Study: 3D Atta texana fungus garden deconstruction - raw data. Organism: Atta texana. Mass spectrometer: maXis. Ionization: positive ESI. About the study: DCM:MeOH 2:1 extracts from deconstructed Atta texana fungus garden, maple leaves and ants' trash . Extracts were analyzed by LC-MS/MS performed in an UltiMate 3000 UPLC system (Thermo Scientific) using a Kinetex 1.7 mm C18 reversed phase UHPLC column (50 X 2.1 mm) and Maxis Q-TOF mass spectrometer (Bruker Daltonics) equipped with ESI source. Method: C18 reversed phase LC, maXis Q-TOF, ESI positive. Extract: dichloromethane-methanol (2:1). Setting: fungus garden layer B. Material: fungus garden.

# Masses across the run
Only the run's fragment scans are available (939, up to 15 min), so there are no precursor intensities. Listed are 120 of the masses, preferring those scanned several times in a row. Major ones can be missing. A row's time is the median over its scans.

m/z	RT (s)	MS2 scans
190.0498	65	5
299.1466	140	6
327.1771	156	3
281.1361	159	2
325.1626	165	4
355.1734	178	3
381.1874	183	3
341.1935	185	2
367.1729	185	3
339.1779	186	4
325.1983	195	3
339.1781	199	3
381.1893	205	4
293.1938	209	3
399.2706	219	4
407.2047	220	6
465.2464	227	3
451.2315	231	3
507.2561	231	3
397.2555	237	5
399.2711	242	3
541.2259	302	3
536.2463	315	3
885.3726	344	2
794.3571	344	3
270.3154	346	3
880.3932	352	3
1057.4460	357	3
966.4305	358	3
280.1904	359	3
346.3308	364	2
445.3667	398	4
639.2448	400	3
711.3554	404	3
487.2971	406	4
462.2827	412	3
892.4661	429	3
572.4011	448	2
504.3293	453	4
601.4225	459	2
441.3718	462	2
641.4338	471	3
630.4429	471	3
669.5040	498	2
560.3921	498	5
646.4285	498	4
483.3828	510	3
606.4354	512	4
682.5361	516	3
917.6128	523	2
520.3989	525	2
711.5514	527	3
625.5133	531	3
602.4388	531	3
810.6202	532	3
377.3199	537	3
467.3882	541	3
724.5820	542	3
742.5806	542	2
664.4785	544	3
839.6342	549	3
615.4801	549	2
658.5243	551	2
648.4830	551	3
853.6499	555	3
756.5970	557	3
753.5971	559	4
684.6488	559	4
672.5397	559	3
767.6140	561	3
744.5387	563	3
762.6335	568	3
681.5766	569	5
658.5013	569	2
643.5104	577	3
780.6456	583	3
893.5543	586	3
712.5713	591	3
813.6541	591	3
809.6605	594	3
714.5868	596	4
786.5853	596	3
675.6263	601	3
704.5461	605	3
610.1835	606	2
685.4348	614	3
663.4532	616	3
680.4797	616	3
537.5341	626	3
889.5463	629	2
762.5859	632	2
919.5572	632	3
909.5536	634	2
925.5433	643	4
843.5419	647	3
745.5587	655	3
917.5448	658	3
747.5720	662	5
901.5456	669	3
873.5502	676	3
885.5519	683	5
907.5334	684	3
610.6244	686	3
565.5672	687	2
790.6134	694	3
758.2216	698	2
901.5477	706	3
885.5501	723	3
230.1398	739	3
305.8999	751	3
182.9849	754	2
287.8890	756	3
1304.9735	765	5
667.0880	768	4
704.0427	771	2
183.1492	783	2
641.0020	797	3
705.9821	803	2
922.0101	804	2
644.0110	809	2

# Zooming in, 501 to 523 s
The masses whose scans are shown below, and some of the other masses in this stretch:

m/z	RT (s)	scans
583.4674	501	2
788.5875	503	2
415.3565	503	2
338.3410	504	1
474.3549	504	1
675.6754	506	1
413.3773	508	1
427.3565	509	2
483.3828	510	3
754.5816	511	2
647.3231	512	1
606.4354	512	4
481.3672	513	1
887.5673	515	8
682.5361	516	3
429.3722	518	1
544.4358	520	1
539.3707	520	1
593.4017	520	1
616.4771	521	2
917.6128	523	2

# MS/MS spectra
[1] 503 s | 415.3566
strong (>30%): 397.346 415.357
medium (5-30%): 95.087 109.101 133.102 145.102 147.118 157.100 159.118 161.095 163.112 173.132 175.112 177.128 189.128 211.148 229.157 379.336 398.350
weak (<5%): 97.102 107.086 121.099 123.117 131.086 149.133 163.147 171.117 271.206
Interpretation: Ion C28H47O2+, likely [M+H]+ of C28H46O2; structure open. Confidence 0.84. Likely class: Steroids and steroid derivatives.
Peak assignments:
- 97.102 C7H13+
- 107.086 C8H11+
- 109.101 C8H13+
- 123.117 C9H15+
- 131.086 C10H11+
- 145.102 C11H13+
- 149.133 C11H17+
- 157.100 C12H13+
- 159.118 C12H15+
- 161.095 C11H13O+
- 163.112 C11H15O+
- 163.147 C12H19+
- 171.117 C13H15+
- 173.132 C13H17+
- 175.112 C12H15O+
- 177.128 C12H17O+
- 189.128 C13H17O+
- 211.148 C16H19+
- 229.157 C16H21O+ (C12H26O lost)
- 271.206 C19H27O+ (C9H20O lost)
- 379.336 C28H43+ (2 H2O lost)
- 397.346 C28H45O+ (H2O lost)
- 415.357 C28H47O2+ precursor
Structure candidates for C28H46O2 [M+H]+, most likely first:
- CC(C)C(C)CCC(C)C1CCC2C3C(C=O)=C4CC(O)CCC4(C)C3CCC12C (17%)
- 7-Ketocampesterol, CC(C)C(C)CCC(C)C1CCC2C3C(=O)C=C4CC(O)CCC4(C)C3CCC12C (12%)
- CCC(CCCC1CCC2C3C(=O)C=C4CC(O)CCC4(C)C3CCC12C)C(C)C (3%)
- none of these (68%)

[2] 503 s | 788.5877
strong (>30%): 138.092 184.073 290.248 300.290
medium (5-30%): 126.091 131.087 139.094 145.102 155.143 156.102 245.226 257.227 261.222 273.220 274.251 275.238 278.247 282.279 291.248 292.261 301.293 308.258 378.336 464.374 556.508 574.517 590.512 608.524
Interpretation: Neutral losses: C6H12O6 to 608.524. Low-mass fragments fit 156.102 C8H14NO2+, 145.102 C11H13+, 138.092 C8H12NO+. No confident formula. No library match.

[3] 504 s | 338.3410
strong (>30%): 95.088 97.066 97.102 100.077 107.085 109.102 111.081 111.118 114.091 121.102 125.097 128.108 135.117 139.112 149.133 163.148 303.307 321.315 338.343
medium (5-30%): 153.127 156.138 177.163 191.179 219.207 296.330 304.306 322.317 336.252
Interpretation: A weak lead: FA 22:1 amide, C22H43NO, [M+H]+. Confidence 0.56.
Peak assignments:
- 97.102 C7H13+
- 107.085 C8H11+
- 109.102 C8H13+
- 111.081 C7H11O+
- 114.091 C6H12NO+
- 121.102 C9H13+
- 125.097 C8H13O+
- 135.117 C10H15+
- 139.112 C9H15O+ (C13H29N lost)
- 149.133 C11H17+
- 153.127 C10H17O+ (C12H27N lost)
- 156.138 C9H18NO+ (C13H26 lost)
- 163.148 C12H19+
- 177.163 C13H21+
- 296.330 C20H42N+ (C2H2O lost)
- 321.315 C22H41O+ (NH3 lost)
- 338.343 C22H44NO+ precursor

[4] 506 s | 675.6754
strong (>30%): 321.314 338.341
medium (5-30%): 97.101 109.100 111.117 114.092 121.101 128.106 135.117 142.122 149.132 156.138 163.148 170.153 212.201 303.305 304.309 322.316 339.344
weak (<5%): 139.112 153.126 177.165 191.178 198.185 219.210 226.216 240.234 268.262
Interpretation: Elutes with scan 3, and together they fit one molecule, C22H43NO, as [M+H]+ there and [2M+H]+ here. So this ion is probably C44H87N2O2+.
Peak assignments:
- 97.101 C7H13+
- 111.117 C8H15+
- 114.092 C6H12NO+
- 121.101 C9H13+
- 128.106 C7H14NO+
- 135.117 C10H15+
- 139.112 C9H15O+
- 142.122 C8H16NO+
- 149.132 C11H17+
- 156.138 C9H18NO+
- 163.148 C12H19+
- 170.153 C10H20NO+
- 198.185 C12H24NO+
- 212.201 C13H26NO+
- 303.305 C22H39+
- 321.314 C22H41O+
- 338.341 C22H44NO+

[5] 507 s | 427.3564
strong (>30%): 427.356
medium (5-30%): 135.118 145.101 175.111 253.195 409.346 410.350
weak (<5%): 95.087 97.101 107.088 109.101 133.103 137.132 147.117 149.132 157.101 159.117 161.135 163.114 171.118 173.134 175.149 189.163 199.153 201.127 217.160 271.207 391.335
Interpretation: Ion C29H47O2+, likely [M+H]+ of C29H46O2; structure open. Confidence 0.78.
Peak assignments:
- 97.101 C7H13+
- 109.101 C8H13+
- 137.132 C10H17+
- 145.101 C11H13+
- 147.117 C11H15+
- 149.132 C11H17+
- 157.101 C12H13+
- 159.117 C12H15+
- 175.111 C12H15O+
- 189.163 C14H21+
- 201.127 C14H17O+
- 253.195 C19H25+ (C10H22O2 lost)
- 271.207 C19H27O+ (C10H20O lost)
- 391.335 C29H43+ (2 H2O lost)
- 409.346 C29H45O+ (H2O lost)
- 427.356 C29H47O2+ precursor

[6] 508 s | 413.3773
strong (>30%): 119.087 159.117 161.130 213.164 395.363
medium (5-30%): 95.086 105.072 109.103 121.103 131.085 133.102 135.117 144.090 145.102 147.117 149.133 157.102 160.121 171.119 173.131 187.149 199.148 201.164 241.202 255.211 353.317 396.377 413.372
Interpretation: Composition C29H49O+; not identified further. A better scan would help confirm this.

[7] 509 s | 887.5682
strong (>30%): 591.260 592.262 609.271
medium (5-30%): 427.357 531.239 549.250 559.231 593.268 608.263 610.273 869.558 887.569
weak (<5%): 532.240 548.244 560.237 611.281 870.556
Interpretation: Ion formula probably C55H75N4O6+. Another ion of the same compound would help confirm this. Confidence 0.55.
Peak assignments:
- 427.357 C29H47O2+
- 531.239 C33H31N4O3+
- 549.250 C33H33N4O4+
- 559.231 C34H31N4O4+
- 591.260 C35H35N4O5+
- 608.263 C35H36N4O6+•
- 609.271 C35H37N4O6+
- 869.558 C55H73N4O5+ (H2O lost)
- 887.569 C55H75N4O6+ precursor

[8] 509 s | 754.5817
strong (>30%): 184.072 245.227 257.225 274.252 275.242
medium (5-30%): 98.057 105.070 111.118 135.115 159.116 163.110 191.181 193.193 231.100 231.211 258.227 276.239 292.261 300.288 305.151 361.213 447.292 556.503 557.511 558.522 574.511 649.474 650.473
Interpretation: Low-mass fragments fit 105.070 C8H9+. No confident formula. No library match.

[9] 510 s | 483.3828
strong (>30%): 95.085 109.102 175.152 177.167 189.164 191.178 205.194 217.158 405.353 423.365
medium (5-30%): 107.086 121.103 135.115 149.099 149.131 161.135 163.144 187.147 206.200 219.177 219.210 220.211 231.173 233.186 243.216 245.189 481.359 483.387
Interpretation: Composition C32H51O3+; not identified further. A better scan would help confirm this.

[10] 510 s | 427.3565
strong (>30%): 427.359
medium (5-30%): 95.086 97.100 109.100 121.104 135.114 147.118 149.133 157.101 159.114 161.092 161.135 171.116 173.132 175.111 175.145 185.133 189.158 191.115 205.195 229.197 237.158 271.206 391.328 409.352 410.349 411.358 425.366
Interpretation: Composition C29H47O2+; not identified further. A better scan would help confirm this.

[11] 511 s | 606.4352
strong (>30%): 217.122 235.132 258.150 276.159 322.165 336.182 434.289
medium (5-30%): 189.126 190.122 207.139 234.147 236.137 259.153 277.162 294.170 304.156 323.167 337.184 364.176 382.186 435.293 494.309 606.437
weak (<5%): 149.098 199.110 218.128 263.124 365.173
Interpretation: Ion formula probably C35H60NO7+. A better scan would help confirm this. Confidence 0.73.
Peak assignments:
- 190.122 C12H16NO+
- 217.122 C14H17O2+
- 235.132 C14H19O3+
- 258.150 C16H20NO2+
- 276.159 C16H22NO3+
- 294.170 C16H24NO4+
- 322.165 C17H24NO5+
- 336.182 C18H26NO5+
- 364.176 C19H26NO6+
- 382.186 C19H28NO7+
- 434.289 C25H40NO5+ (C10H20O2 lost)
- 494.309 C27H44NO7+ (C8H16 lost)
- 606.437 C35H60NO7+ precursor

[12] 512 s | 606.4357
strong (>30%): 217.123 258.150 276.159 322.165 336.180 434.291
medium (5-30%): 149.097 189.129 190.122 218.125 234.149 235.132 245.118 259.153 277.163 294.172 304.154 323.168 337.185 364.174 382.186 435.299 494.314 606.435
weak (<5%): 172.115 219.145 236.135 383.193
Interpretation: Ion formula probably C35H60NO7+. A better scan would help confirm this. Confidence 0.72.
Peak assignments:
- 190.122 C12H16NO+
- 217.123 C14H17O2+
- 234.149 C14H20NO2+
- 235.132 C14H19O3+
- 258.150 C16H20NO2+
- 276.159 C16H22NO3+
- 304.154 C17H22NO4+
- 322.165 C17H24NO5+
- 336.180 C18H26NO5+
- 364.174 C19H26NO6+
- 382.186 C19H28NO7+
- 434.291 C25H40NO5+ (C10H20O2 lost)
- 435.299 C25H41NO5+•
- 606.435 C35H60NO7+ precursor

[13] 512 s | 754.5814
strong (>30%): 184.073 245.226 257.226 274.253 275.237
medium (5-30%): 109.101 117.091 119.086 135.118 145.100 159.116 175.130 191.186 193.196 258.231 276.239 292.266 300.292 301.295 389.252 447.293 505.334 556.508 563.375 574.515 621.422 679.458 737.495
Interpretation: Low-mass fragments fit 145.100 C11H13+, 119.086 C9H11+, 117.091 C6H13O2+, 109.101 C8H13+. No confident formula. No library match.

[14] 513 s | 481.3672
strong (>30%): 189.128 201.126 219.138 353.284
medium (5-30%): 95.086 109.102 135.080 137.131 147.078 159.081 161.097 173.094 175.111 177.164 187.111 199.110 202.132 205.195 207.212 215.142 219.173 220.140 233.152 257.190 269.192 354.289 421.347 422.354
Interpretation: Ion formula probably C32H49O3+. Confidence 0.82.
Peak assignments:
- 95.086 C7H11+
- 109.102 C8H13+
- 135.080 C9H11O+
- 159.081 C11H11O+
- 161.097 C11H13O+
- 175.111 C12H15O+
- 177.164 C13H21+
- 187.111 C13H15O+
- 189.128 C13H17O+
- 201.126 C14H17O+
- 205.195 C15H25+
- 215.142 C15H19O+
- 219.138 C14H19O2+
- 219.173 C15H23O+
- 233.152 C15H21O2+
- 257.190 C18H25O+
- 353.284 C25H37O+ (C7H12O2 lost)
- 421.347 C30H45O+ (C2H4O2 lost)

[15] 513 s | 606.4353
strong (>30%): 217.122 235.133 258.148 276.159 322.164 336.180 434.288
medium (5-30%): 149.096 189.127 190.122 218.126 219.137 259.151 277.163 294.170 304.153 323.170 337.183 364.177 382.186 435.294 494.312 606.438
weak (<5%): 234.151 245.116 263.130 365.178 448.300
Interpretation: Ion formula probably C35H60NO7+. A better scan would help confirm this. Confidence 0.71.
Peak assignments:
- 149.096 C10H13O+
- 189.127 C13H17O+
- 190.122 C12H16NO+
- 217.122 C14H17O2+
- 219.137 C14H19O2+
- 235.133 C14H19O3+
- 258.148 C16H20NO2+
- 276.159 C16H22NO3+
- 294.170 C16H24NO4+
- 304.153 C17H22NO4+
- 322.164 C17H24NO5+
- 336.180 C18H26NO5+
- 364.177 C19H26NO6+
- 382.186 C19H28NO7+
- 434.288 C25H40NO5+ (C10H20O2 lost)
- 494.312 C27H44NO7+ (C8H16 lost)
- 606.438 C35H60NO7+ precursor

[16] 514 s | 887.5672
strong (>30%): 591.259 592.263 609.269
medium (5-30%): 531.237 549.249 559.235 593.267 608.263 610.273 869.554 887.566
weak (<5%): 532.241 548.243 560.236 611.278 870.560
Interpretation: Ion formula probably C55H75N4O6+. Another ion of the same compound would help confirm this. Confidence 0.64.
Peak assignments:
- 531.237 C33H31N4O3+
- 549.249 C33H33N4O4+
- 559.235 C34H31N4O4+
- 591.259 C35H35N4O5+
- 608.263 C35H36N4O6+•
- 609.269 C35H37N4O6+
- 869.554 C55H73N4O5+ (H2O lost)

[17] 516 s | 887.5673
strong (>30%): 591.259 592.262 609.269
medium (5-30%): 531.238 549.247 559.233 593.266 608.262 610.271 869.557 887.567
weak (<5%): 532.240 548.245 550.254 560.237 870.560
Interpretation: Ion formula probably C55H75N4O6+. Another ion of the same compound would help confirm this. Confidence 0.62.
Peak assignments:
- 531.238 C33H31N4O3+
- 548.245 C35H34NO5+
- 549.247 C33H33N4O4+
- 559.233 C34H31N4O4+
- 591.259 C35H35N4O5+
- 608.262 C35H36N4O6+•
- 609.269 C35H37N4O6+
- 869.557 C55H73N4O5+ (H2O lost)
- 887.567 C55H75N4O6+ precursor

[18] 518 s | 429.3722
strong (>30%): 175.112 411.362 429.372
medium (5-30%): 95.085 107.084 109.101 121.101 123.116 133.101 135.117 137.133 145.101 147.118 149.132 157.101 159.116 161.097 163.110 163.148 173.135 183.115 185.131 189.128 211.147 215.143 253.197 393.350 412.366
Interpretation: Ion C29H49O2+, likely [M+H]+ of C29H48O2; structure open. Confidence 0.84.
Peak assignments:
- 95.085 C7H11+
- 109.101 C8H13+
- 121.101 C9H13+
- 123.116 C9H15+
- 133.101 C10H13+
- 135.117 C10H15+
- 145.101 C11H13+
- 147.118 C11H15+
- 149.132 C11H17+
- 157.101 C12H13+
- 159.116 C12H15+
- 163.148 C12H19+
- 175.112 C12H15O+
- 189.128 C13H17O+
- 211.147 C16H19+
- 215.143 C15H19O+
- 393.350 C29H45+ (2 H2O lost)
- 411.362 C29H47O+ (H2O lost)
- 429.372 C29H49O2+ precursor
Structure candidates for C29H48O2 [M+H]+, most likely first:
- CCC(CCC(C)C1CCC2C3C(=O)C=C4CC(O)CCC4(C)C3CCC12C)C(C)C (16%)
- CCC(CCC(C)C1CCC2C3C(C=O)=C4CC(O)CCC4(C)C3CCC12C)C(C)C (10%)
- Stigmastane-3,6-dione, CCC(CCC(C)C1CCC2C3CC(=O)C4CC(=O)CCC4(C)C3CCC12C)C(C)C (9%)
- CC(=O)C1C=C2CC(O)CCC2(C)C2CCC3(C)C(C(C)CCCC(C)C)CCC3C12 (4%)
- none of these (61%)

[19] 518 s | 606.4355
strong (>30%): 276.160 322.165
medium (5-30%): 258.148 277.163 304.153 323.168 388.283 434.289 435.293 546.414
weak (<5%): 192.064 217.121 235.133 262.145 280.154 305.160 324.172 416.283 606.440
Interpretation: Ion formula probably C35H60NO7+. A better scan would help confirm this. Confidence 0.81.
Peak assignments:
- 192.064 C10H10NO3+
- 217.121 C14H17O2+
- 258.148 C16H20NO2+
- 276.160 C16H22NO3+
- 304.153 C17H22NO4+
- 305.160 C14H25O7+
- 322.165 C17H24NO5+
- 388.283 C24H38NO3+
- 434.289 C25H40NO5+ (C10H20O2 lost)
- 546.414 C33H56NO5+ (C2H4O2 lost)
- 606.440 C35H60NO7+ precursor

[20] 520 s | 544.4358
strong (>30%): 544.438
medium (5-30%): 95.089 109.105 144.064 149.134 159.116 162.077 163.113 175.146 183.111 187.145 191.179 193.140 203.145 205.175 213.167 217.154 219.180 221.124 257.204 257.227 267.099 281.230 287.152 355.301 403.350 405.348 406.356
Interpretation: Ion formula probably C34H58NO4+.

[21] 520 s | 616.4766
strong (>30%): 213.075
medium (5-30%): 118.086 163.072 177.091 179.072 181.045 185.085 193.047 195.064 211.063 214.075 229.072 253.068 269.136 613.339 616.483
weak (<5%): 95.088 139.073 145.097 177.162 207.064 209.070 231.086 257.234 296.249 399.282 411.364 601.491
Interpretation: Reads as siloxane background ion. A better scan would help confirm this. Confidence 0.93.

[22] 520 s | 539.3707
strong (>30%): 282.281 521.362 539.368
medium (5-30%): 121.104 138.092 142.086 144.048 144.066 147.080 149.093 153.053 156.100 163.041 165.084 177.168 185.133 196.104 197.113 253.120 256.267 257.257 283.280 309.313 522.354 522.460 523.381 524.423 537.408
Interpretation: Ion formula probably C32H52NaO5+.

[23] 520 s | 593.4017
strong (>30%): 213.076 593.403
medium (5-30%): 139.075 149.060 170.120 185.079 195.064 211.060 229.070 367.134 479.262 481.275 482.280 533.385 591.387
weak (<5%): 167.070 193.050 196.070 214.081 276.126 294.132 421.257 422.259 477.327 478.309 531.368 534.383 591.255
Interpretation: [M+Na]+ of C32H58O8; best candidate, uncertain: tris(2-ethylhexyl) 2-acetyloxypropane-1,2,3-tricarboxylate, CCCCC(CC)COC(=O)CC(CC(=O)OCC(CC)CCCC)(OC(C)=O)C(=O)OCC(CC)CCCC. Confidence 0.54. Likely class: Carboxylic acids and derivatives.
Peak assignments:
- 139.075 C8H11O2+
- 149.060 C9H9O2+
- 167.070 C9H11O3+
- 185.079 C7H14NaO4+
- 193.050 C10H9O4+
- 195.064 C10H11O4+
- 211.060 C10H11O5+
- 213.076 C10H13O5+
- 229.070 C10H13O6+
- 367.134 C16H24NaO8+
- 421.257 C22H38NaO6+ (C10H20O2 lost)
- 479.262 C24H40NaO8+ (C8H18 lost)
- 481.275 C24H42NaO8+ (C8H16 lost)
- 533.385 C32H53O6+
- 593.403 C32H58NaO8+ precursor
Structure candidates for C32H58O8 [M+Na]+, most likely first:
- tris(2-ethylhexyl) 2-acetyloxypropane-1,2,3-tricarboxylate, CCCCC(CC)COC(=O)CC(CC(=O)OCC(CC)CCCC)(OC(C)=O)C(=O)OCC(CC)CCCC (54%)
- CC(=O)OC(CC(=O)OCCCCCC(C)C)(CC(=O)OCCCCCC(C)C)C(=O)OCCCCCC(C)C (6%)
- none of these (40%)

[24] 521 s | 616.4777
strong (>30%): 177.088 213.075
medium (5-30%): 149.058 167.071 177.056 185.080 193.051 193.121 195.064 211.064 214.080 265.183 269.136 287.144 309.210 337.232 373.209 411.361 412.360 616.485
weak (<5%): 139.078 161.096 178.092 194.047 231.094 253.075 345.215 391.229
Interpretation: Reads as siloxane background ion. A better scan would help confirm this. Confidence 0.93.

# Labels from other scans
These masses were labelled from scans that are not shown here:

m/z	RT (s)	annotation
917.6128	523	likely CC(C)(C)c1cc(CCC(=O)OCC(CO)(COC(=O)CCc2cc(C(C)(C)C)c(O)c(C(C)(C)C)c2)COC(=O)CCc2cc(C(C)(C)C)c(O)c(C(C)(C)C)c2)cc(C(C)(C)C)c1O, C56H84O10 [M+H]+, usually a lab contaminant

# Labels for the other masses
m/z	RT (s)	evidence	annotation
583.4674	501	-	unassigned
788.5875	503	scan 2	unassigned
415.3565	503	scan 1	probably C28H46O2 [M+H]+
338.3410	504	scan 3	tentatively FA 22:1 amide, C22H43NO [M+H]+, usually a lab contaminant
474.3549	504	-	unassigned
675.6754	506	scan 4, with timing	probably [2M+H]+ of the molecule that gives 338.3410 (tentatively FA 22:1 amide), usually a lab contaminant
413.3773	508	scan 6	probably C29H49O+
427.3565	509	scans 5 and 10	probably C29H46O2 [M+H]+
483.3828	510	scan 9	probably C32H51O3+
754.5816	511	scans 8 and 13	unassigned
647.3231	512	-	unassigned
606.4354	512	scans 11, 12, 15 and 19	tentatively C35H60NO7+
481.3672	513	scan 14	tentatively C32H49O3+
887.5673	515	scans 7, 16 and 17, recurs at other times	tentatively C55H75N4O6+ (perhaps background, or a peak's tail)
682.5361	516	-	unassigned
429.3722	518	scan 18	probably C29H48O2 [M+H]+
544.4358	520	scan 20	tentatively C34H58NO4+
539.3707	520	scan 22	tentatively C32H52NaO5+
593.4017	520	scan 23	tentatively tris(2-ethylhexyl) 2-acetyloxypropane-1,2,3-tricarboxylate, C32H58O8 [M+Na]+, usually a lab contaminant
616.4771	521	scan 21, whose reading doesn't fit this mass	unassigned

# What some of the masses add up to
- At 504 s, 2 masses probably come from one molecule, tentatively FA 22:1 amide (C22H43NO), usually a lab contaminant: 338.3410 [M+H]+ and 675.6754 [2M+H]+.